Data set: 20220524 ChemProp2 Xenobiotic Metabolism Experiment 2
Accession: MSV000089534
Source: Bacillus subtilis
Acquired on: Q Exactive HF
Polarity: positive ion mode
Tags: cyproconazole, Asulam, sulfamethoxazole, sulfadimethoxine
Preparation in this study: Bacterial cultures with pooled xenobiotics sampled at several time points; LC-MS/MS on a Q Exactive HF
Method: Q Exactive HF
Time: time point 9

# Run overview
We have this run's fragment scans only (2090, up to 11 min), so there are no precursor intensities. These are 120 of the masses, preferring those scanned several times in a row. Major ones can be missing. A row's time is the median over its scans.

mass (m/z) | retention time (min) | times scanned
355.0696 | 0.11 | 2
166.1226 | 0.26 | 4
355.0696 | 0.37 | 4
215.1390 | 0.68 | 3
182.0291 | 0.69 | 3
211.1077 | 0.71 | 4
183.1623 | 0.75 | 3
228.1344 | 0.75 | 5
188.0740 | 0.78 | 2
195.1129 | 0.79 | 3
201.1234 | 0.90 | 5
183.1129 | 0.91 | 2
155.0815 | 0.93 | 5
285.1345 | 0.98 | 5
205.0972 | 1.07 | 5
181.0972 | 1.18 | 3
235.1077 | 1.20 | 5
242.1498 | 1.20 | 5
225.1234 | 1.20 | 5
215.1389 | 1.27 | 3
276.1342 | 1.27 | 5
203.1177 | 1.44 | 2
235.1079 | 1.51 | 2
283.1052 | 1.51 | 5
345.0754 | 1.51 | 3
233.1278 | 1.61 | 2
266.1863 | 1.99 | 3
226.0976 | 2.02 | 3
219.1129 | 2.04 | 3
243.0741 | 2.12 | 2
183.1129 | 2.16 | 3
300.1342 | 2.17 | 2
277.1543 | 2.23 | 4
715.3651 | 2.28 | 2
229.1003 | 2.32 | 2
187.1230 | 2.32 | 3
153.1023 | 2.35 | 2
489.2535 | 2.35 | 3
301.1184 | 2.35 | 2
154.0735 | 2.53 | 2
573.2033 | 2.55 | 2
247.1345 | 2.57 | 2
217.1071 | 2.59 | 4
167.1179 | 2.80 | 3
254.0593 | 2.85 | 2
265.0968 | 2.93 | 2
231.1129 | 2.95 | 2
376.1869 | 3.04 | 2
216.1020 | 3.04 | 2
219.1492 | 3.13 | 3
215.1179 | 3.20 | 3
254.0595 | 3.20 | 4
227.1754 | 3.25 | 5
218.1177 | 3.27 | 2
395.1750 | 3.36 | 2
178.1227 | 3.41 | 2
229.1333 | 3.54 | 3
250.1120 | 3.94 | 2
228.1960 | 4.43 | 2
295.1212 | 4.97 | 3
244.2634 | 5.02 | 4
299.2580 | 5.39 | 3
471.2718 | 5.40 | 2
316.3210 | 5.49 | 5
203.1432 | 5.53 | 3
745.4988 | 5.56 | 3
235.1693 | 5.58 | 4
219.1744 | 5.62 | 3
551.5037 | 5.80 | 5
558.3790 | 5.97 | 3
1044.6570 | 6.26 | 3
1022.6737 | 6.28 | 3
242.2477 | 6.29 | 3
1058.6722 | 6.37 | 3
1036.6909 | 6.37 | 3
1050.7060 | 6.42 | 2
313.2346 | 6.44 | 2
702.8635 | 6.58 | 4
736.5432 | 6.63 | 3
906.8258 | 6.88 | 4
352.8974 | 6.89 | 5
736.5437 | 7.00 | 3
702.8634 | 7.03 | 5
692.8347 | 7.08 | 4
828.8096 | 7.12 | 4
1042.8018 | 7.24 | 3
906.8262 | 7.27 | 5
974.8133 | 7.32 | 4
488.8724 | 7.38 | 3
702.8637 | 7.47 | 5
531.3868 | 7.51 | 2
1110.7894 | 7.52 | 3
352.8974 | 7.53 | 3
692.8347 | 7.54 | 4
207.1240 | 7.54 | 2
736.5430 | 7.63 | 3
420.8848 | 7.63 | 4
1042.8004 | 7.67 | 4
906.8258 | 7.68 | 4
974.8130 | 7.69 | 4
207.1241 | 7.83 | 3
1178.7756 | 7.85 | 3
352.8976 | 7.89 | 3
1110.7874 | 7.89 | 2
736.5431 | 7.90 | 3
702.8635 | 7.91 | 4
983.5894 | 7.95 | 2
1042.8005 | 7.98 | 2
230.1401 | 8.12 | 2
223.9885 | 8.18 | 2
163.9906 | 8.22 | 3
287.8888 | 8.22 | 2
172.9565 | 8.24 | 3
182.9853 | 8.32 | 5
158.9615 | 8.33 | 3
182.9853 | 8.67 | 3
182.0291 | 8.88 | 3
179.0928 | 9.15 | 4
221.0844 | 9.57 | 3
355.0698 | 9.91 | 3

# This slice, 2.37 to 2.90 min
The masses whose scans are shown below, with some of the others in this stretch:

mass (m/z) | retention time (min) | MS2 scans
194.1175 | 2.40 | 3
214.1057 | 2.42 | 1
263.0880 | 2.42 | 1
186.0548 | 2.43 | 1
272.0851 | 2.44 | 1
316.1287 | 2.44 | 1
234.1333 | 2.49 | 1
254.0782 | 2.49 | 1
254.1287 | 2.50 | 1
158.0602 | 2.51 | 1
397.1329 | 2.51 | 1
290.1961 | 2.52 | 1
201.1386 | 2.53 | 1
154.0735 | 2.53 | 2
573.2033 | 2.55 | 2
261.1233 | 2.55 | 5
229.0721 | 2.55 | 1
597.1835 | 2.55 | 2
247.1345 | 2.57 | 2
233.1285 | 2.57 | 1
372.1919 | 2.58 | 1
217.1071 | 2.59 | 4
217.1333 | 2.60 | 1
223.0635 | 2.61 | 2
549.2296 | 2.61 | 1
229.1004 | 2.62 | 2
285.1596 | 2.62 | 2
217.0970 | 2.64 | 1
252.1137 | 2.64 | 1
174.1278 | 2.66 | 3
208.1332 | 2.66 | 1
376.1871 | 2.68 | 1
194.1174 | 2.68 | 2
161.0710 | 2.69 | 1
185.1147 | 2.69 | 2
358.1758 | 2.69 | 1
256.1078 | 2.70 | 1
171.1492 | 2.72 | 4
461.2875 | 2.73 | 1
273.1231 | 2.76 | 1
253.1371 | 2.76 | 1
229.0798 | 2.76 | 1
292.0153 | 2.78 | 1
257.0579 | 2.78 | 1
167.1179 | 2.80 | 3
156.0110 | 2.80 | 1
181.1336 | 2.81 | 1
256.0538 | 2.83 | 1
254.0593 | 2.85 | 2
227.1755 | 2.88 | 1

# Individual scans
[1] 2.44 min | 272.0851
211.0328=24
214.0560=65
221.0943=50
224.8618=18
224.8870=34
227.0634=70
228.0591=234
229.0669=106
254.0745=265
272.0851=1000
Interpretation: Likely formula C14H13N3OS ([M+H]+, ion C14H14N3OS+). Estimated probability 0.81.

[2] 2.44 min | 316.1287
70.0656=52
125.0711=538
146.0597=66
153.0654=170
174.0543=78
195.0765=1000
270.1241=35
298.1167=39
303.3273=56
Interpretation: Likely formula C16H17N3O4 ([M+H]+, ion C16H18N3O4+). Estimated probability 0.99.
Chance of each structure for C16H17N3O4 [M+H]+:
  Asperochramide D, O=C1NC(CC2(O)C(=O)Nc3ccccc32)C(=O)N2CCCC12: 0.08
  O=CNc1ccccc1C(=O)CC1NC(=O)C2CCCN2C1=O (in silico): 0.04
  other: 0.88

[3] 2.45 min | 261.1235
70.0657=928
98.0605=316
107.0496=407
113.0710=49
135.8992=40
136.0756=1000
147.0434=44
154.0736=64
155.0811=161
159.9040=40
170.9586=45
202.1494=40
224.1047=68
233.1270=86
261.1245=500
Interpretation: [M+H]+, C14H16N2O3, O=C1C(Cc2ccc(O)cc2)N=C(O)C2CCCN12, cyclo(tyrosyl-prolyl) [level 2]

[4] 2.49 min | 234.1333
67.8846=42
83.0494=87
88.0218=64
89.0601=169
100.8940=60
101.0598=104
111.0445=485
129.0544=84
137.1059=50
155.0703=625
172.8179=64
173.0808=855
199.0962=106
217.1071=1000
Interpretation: The ion is C10H20NO5+. Estimated probability 1.00.

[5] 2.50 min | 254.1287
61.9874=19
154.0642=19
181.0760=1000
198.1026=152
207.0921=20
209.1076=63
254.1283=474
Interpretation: Likely formula C15H15N3O ([M+H]+, ion C15H16N3O+). Estimated probability 0.93.
Chance of each structure for C15H15N3O [M+H]+:
  CCC(=O)NCc1nccc2c1[nH]c1ccccc12 (in silico): 0.17
  other: 0.83

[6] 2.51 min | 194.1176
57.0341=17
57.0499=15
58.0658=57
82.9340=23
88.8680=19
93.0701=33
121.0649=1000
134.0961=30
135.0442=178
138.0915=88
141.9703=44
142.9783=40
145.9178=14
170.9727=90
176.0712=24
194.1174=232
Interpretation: The ion is C11H16NO2+. Estimated probability 1.00.

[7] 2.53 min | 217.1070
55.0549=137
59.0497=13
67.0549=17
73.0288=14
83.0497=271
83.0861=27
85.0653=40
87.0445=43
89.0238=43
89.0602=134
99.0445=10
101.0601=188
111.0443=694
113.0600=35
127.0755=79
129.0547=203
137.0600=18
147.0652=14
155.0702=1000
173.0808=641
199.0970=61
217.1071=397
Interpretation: The ion is C10H17O5+. Estimated probability 0.90.

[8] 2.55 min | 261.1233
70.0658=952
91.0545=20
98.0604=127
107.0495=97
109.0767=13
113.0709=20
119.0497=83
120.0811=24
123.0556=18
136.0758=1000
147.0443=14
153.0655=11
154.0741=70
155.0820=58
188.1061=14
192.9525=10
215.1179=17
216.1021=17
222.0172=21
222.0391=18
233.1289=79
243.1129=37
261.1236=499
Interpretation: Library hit: cyclo(tyrosyl-prolyl); C14H16N2O3; [M+H]+; O=C1C(Cc2ccc(O)cc2)N=C(O)C2CCCN12. (Carboxylic acids and derivatives)

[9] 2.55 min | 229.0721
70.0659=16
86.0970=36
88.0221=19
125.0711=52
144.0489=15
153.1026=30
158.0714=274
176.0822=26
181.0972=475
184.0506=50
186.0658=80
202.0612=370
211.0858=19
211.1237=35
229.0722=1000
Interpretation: Losses from the precursor: HCN to 202.0612, HNCO to 186.0658, CH3NO to 184.0506. By mass alone: 158.0714 C9H8N3+, 153.1026 C8H13N2O+, 125.0711 C6H9N2O+. No confident formula. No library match.

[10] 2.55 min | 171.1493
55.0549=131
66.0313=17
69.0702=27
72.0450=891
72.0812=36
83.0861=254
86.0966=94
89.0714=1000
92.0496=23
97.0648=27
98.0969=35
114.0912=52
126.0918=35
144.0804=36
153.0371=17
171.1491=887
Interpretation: Likely formula C9H18N2O ([M+H]+, ion C9H19N2O+). Estimated probability 0.94.
Chance of each structure for C9H18N2O [M+H]+:
  3-Cyclohexyl-1,1-dimethylurea, CN(C)C(=O)NC1CCCCC1: 0.38
  other: 0.62

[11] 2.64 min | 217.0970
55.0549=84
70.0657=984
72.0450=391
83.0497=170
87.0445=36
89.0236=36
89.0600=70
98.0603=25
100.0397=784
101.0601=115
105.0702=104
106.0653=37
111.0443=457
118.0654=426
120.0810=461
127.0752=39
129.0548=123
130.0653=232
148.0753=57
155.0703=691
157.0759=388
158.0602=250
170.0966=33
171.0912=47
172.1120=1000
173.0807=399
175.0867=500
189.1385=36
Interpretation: Losses from the precursor: C2H2O to 175.0867, C2H4O2 to 157.0759. Likely formula C12H12N2O2 ([M+H]+, ion C12H13N2O2+). Estimated probability 0.98.
Chance of each structure for C12H12N2O2 [M+H]+:
  N-Acetyl-beta-oxotryptamine, CC(=O)NCC(=O)c1c[nH]c2ccccc12: 0.41
  other: 0.59

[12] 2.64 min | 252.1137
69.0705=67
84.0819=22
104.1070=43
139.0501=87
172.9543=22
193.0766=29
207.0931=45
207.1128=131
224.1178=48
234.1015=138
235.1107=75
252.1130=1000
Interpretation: Losses from the precursor: CH3NO to 207.0931. No confident formula. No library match.

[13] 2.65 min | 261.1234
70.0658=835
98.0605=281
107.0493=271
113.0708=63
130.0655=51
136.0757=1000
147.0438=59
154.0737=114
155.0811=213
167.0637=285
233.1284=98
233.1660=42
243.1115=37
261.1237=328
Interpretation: Neutral formula C14H16N2O3 ([M+H]+); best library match cyclo(tyrosyl-prolyl), SMILES Oc1ccc(CC2N=C(O)C3CCCN3C2=O)cc1.

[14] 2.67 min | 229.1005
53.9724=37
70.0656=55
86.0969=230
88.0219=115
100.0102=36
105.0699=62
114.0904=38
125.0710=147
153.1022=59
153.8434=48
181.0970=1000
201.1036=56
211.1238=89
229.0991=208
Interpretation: Likely formula C10H16N2O2S ([M+H]+, ion C10H17N2O2S+). Estimated probability 0.96. Likely class: Carboxylic acids and derivatives.
Chance of each structure for C10H16N2O2S [M+H]+:
  cyclo(methionylpropyl), CSCCC1NC(=O)C2CCCN2C1=O: 0.45
  other: 0.55

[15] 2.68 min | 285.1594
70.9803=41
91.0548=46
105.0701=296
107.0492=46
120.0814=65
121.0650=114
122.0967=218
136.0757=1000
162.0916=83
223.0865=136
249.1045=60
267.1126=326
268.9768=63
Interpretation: Likely formula C17H20N2O2 ([M+H]+, ion C17H21N2O2+). Estimated probability 0.98. Likely class: Carboxylic acids and derivatives.
Chance of each structure for C17H20N2O2 [M+H]+:
  2-amino-3-(4-hydroxyphenyl)-N-(2-phenylethyl)propanamide, NC(Cc1ccc(O)cc1)C(=O)NCCc1ccccc1 (in silico): 0.22
  other: 0.78

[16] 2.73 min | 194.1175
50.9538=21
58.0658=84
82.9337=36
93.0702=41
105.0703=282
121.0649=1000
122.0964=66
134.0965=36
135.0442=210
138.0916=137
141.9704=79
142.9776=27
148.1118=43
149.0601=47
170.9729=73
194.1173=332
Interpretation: Likely formula C11H15NO2 ([M+H]+, ion C11H16NO2+). Estimated probability 0.84.
Chance of each structure for C11H15NO2 [M+H]+:
  2-hydroxy-N-(2-phenylethyl)propanamide, CC(O)C(=O)NCCc1ccccc1: 0.14
  other: 0.86

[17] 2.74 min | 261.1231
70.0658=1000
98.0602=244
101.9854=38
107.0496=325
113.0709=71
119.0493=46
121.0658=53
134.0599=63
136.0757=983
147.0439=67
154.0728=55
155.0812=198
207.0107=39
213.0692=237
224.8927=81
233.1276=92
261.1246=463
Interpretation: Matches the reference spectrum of cyclo(tyrosyl-prolyl). Formula C14H16N2O3, ion [M+H]+, structure O=C1C(Cc2ccc(O)cc2)N=C(O)C2CCCN12. (Organic acids and derivatives / Carboxylic acids and derivatives)

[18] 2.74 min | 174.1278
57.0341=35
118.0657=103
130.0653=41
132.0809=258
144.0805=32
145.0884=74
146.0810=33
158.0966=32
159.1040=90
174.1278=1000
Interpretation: [M+H]+, C12H15N, CC1=CC(C)(C)Nc2ccccc21, 2,2,4-Trimethyl-1,2-dihydroquinoline [level 2]

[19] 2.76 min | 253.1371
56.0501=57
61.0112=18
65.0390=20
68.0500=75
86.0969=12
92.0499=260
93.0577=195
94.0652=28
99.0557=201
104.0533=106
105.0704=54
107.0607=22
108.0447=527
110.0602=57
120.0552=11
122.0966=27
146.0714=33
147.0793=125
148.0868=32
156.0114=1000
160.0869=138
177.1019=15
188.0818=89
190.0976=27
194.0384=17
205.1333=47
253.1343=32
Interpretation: Likely formula C13H20N2OS ([M+H]+, ion C13H21N2OS+). Estimated probability 0.84. Likely class: Carboxylic acids and derivatives. A better scan would help confirm this.
Chance of each structure for C13H20N2OS [M+H]+:
  2-amino-4-methylsulfanyl-N-(2-phenylethyl)butanamide, CSCCC(N)C(=O)NCCc1ccccc1: 0.23
  2-amino-N-(2,6-dimethylphenyl)-4-methylsulfanylbutanamide, CSCCC(N)C(=O)Nc1c(C)cccc1C: 0.08
  2-amino-N-(4-ethylphenyl)-4-methylsulfanylbutanamide, CCc1ccc(NC(=O)C(N)CCSC)cc1: 0.06
  2-amino-N-(3,5-dimethylphenyl)-4-methylsulfanylbutanamide, CSCCC(N)C(=O)Nc1cc(C)cc(C)c1: 0.03
  2-amino-N-(2,3-dimethylphenyl)-4-methylsulfanylbutanamide, CSCCC(N)C(=O)Nc1cccc(C)c1C: 0.03
  other: 0.57

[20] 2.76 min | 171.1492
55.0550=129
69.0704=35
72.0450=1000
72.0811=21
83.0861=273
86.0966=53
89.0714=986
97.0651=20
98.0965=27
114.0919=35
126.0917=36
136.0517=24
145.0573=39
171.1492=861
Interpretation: Likely formula C9H18N2O ([M+H]+, ion C9H19N2O+). Estimated probability 0.94.
Chance of each structure for C9H18N2O [M+H]+:
  3-Cyclohexyl-1,1-dimethylurea, CN(C)C(=O)NC1CCCCC1: 0.38
  other: 0.62

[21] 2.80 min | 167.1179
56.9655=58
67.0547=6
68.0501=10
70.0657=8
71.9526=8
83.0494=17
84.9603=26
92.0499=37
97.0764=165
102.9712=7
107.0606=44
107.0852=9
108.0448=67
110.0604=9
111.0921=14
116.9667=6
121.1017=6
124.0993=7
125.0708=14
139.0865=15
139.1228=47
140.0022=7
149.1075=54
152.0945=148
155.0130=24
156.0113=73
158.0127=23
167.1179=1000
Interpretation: The ion is C9H15N2O+. Estimated probability 0.99.

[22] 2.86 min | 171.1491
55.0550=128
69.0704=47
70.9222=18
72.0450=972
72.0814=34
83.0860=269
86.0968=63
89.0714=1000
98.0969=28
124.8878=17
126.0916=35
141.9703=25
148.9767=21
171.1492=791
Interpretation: Likely formula C9H18N2O ([M+H]+, ion C9H19N2O+). Estimated probability 0.94.
Chance of each structure for C9H18N2O [M+H]+:
  3-Cyclohexyl-1,1-dimethylurea, CN(C)C(=O)NC1CCCCC1: 0.38
  other: 0.62

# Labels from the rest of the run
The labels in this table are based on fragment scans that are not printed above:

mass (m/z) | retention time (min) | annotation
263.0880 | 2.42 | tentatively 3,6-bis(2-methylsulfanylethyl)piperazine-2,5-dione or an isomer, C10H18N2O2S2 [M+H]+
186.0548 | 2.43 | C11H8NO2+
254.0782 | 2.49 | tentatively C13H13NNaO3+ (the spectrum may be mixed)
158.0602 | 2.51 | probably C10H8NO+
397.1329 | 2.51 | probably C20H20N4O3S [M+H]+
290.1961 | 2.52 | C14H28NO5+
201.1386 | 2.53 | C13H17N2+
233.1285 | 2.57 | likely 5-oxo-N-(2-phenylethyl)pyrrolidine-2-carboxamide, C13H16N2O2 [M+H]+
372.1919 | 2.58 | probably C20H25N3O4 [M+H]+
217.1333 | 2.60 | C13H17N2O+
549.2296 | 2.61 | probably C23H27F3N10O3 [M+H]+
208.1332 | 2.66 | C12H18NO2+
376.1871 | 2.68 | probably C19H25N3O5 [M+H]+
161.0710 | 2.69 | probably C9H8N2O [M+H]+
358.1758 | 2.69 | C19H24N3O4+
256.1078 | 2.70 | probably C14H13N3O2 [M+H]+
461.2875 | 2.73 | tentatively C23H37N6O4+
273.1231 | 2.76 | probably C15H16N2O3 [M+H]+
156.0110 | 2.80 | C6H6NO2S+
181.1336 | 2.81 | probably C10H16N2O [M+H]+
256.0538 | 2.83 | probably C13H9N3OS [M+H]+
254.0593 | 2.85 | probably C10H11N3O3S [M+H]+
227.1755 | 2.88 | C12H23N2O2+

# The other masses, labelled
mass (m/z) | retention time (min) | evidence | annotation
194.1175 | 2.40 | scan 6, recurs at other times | C11H16NO2+ (perhaps background, or a peak's tail)
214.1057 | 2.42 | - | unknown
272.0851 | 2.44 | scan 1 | probably C14H13N3OS [M+H]+
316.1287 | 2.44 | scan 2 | probably C16H17N3O4 [M+H]+
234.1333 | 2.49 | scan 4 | C10H20NO5+
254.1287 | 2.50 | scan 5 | probably C15H15N3O [M+H]+
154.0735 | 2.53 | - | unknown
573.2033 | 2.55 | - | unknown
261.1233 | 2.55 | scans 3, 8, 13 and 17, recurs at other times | putatively cyclo(tyrosyl-prolyl), C14H16N2O3 [M+H]+ (perhaps background, or a peak's tail)
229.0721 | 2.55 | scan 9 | unknown
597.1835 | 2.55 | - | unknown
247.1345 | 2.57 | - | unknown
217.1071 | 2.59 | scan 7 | C10H17O5+
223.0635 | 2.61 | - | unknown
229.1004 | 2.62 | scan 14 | probably C10H16N2O2S [M+H]+
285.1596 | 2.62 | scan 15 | probably C17H20N2O2 [M+H]+
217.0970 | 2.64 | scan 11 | probably C12H12N2O2 [M+H]+
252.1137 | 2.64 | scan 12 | unknown
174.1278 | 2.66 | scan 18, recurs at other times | putatively 2,2,4-Trimethyl-1,2-dihydroquinoline, C12H15N [M+H]+, usually a lab contaminant (perhaps background, or a peak's tail)
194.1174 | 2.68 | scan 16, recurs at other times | probably C11H15NO2 [M+H]+ (perhaps background, or a peak's tail)
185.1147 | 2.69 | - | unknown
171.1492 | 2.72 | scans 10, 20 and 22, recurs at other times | probably C9H18N2O [M+H]+ (perhaps background, or a peak's tail)
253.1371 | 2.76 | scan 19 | probably C13H20N2OS [M+H]+
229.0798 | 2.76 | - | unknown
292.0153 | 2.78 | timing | probably [M+K]+ of the molecule that gives 254.0593 (C10H11N3O3S)
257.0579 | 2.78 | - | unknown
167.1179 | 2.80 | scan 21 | C9H15N2O+

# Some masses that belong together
- At 2.85 min, 2 masses probably come from one molecule, C10H11N3O3S: 254.0593 [M+H]+ and 292.0153 [M+K]+.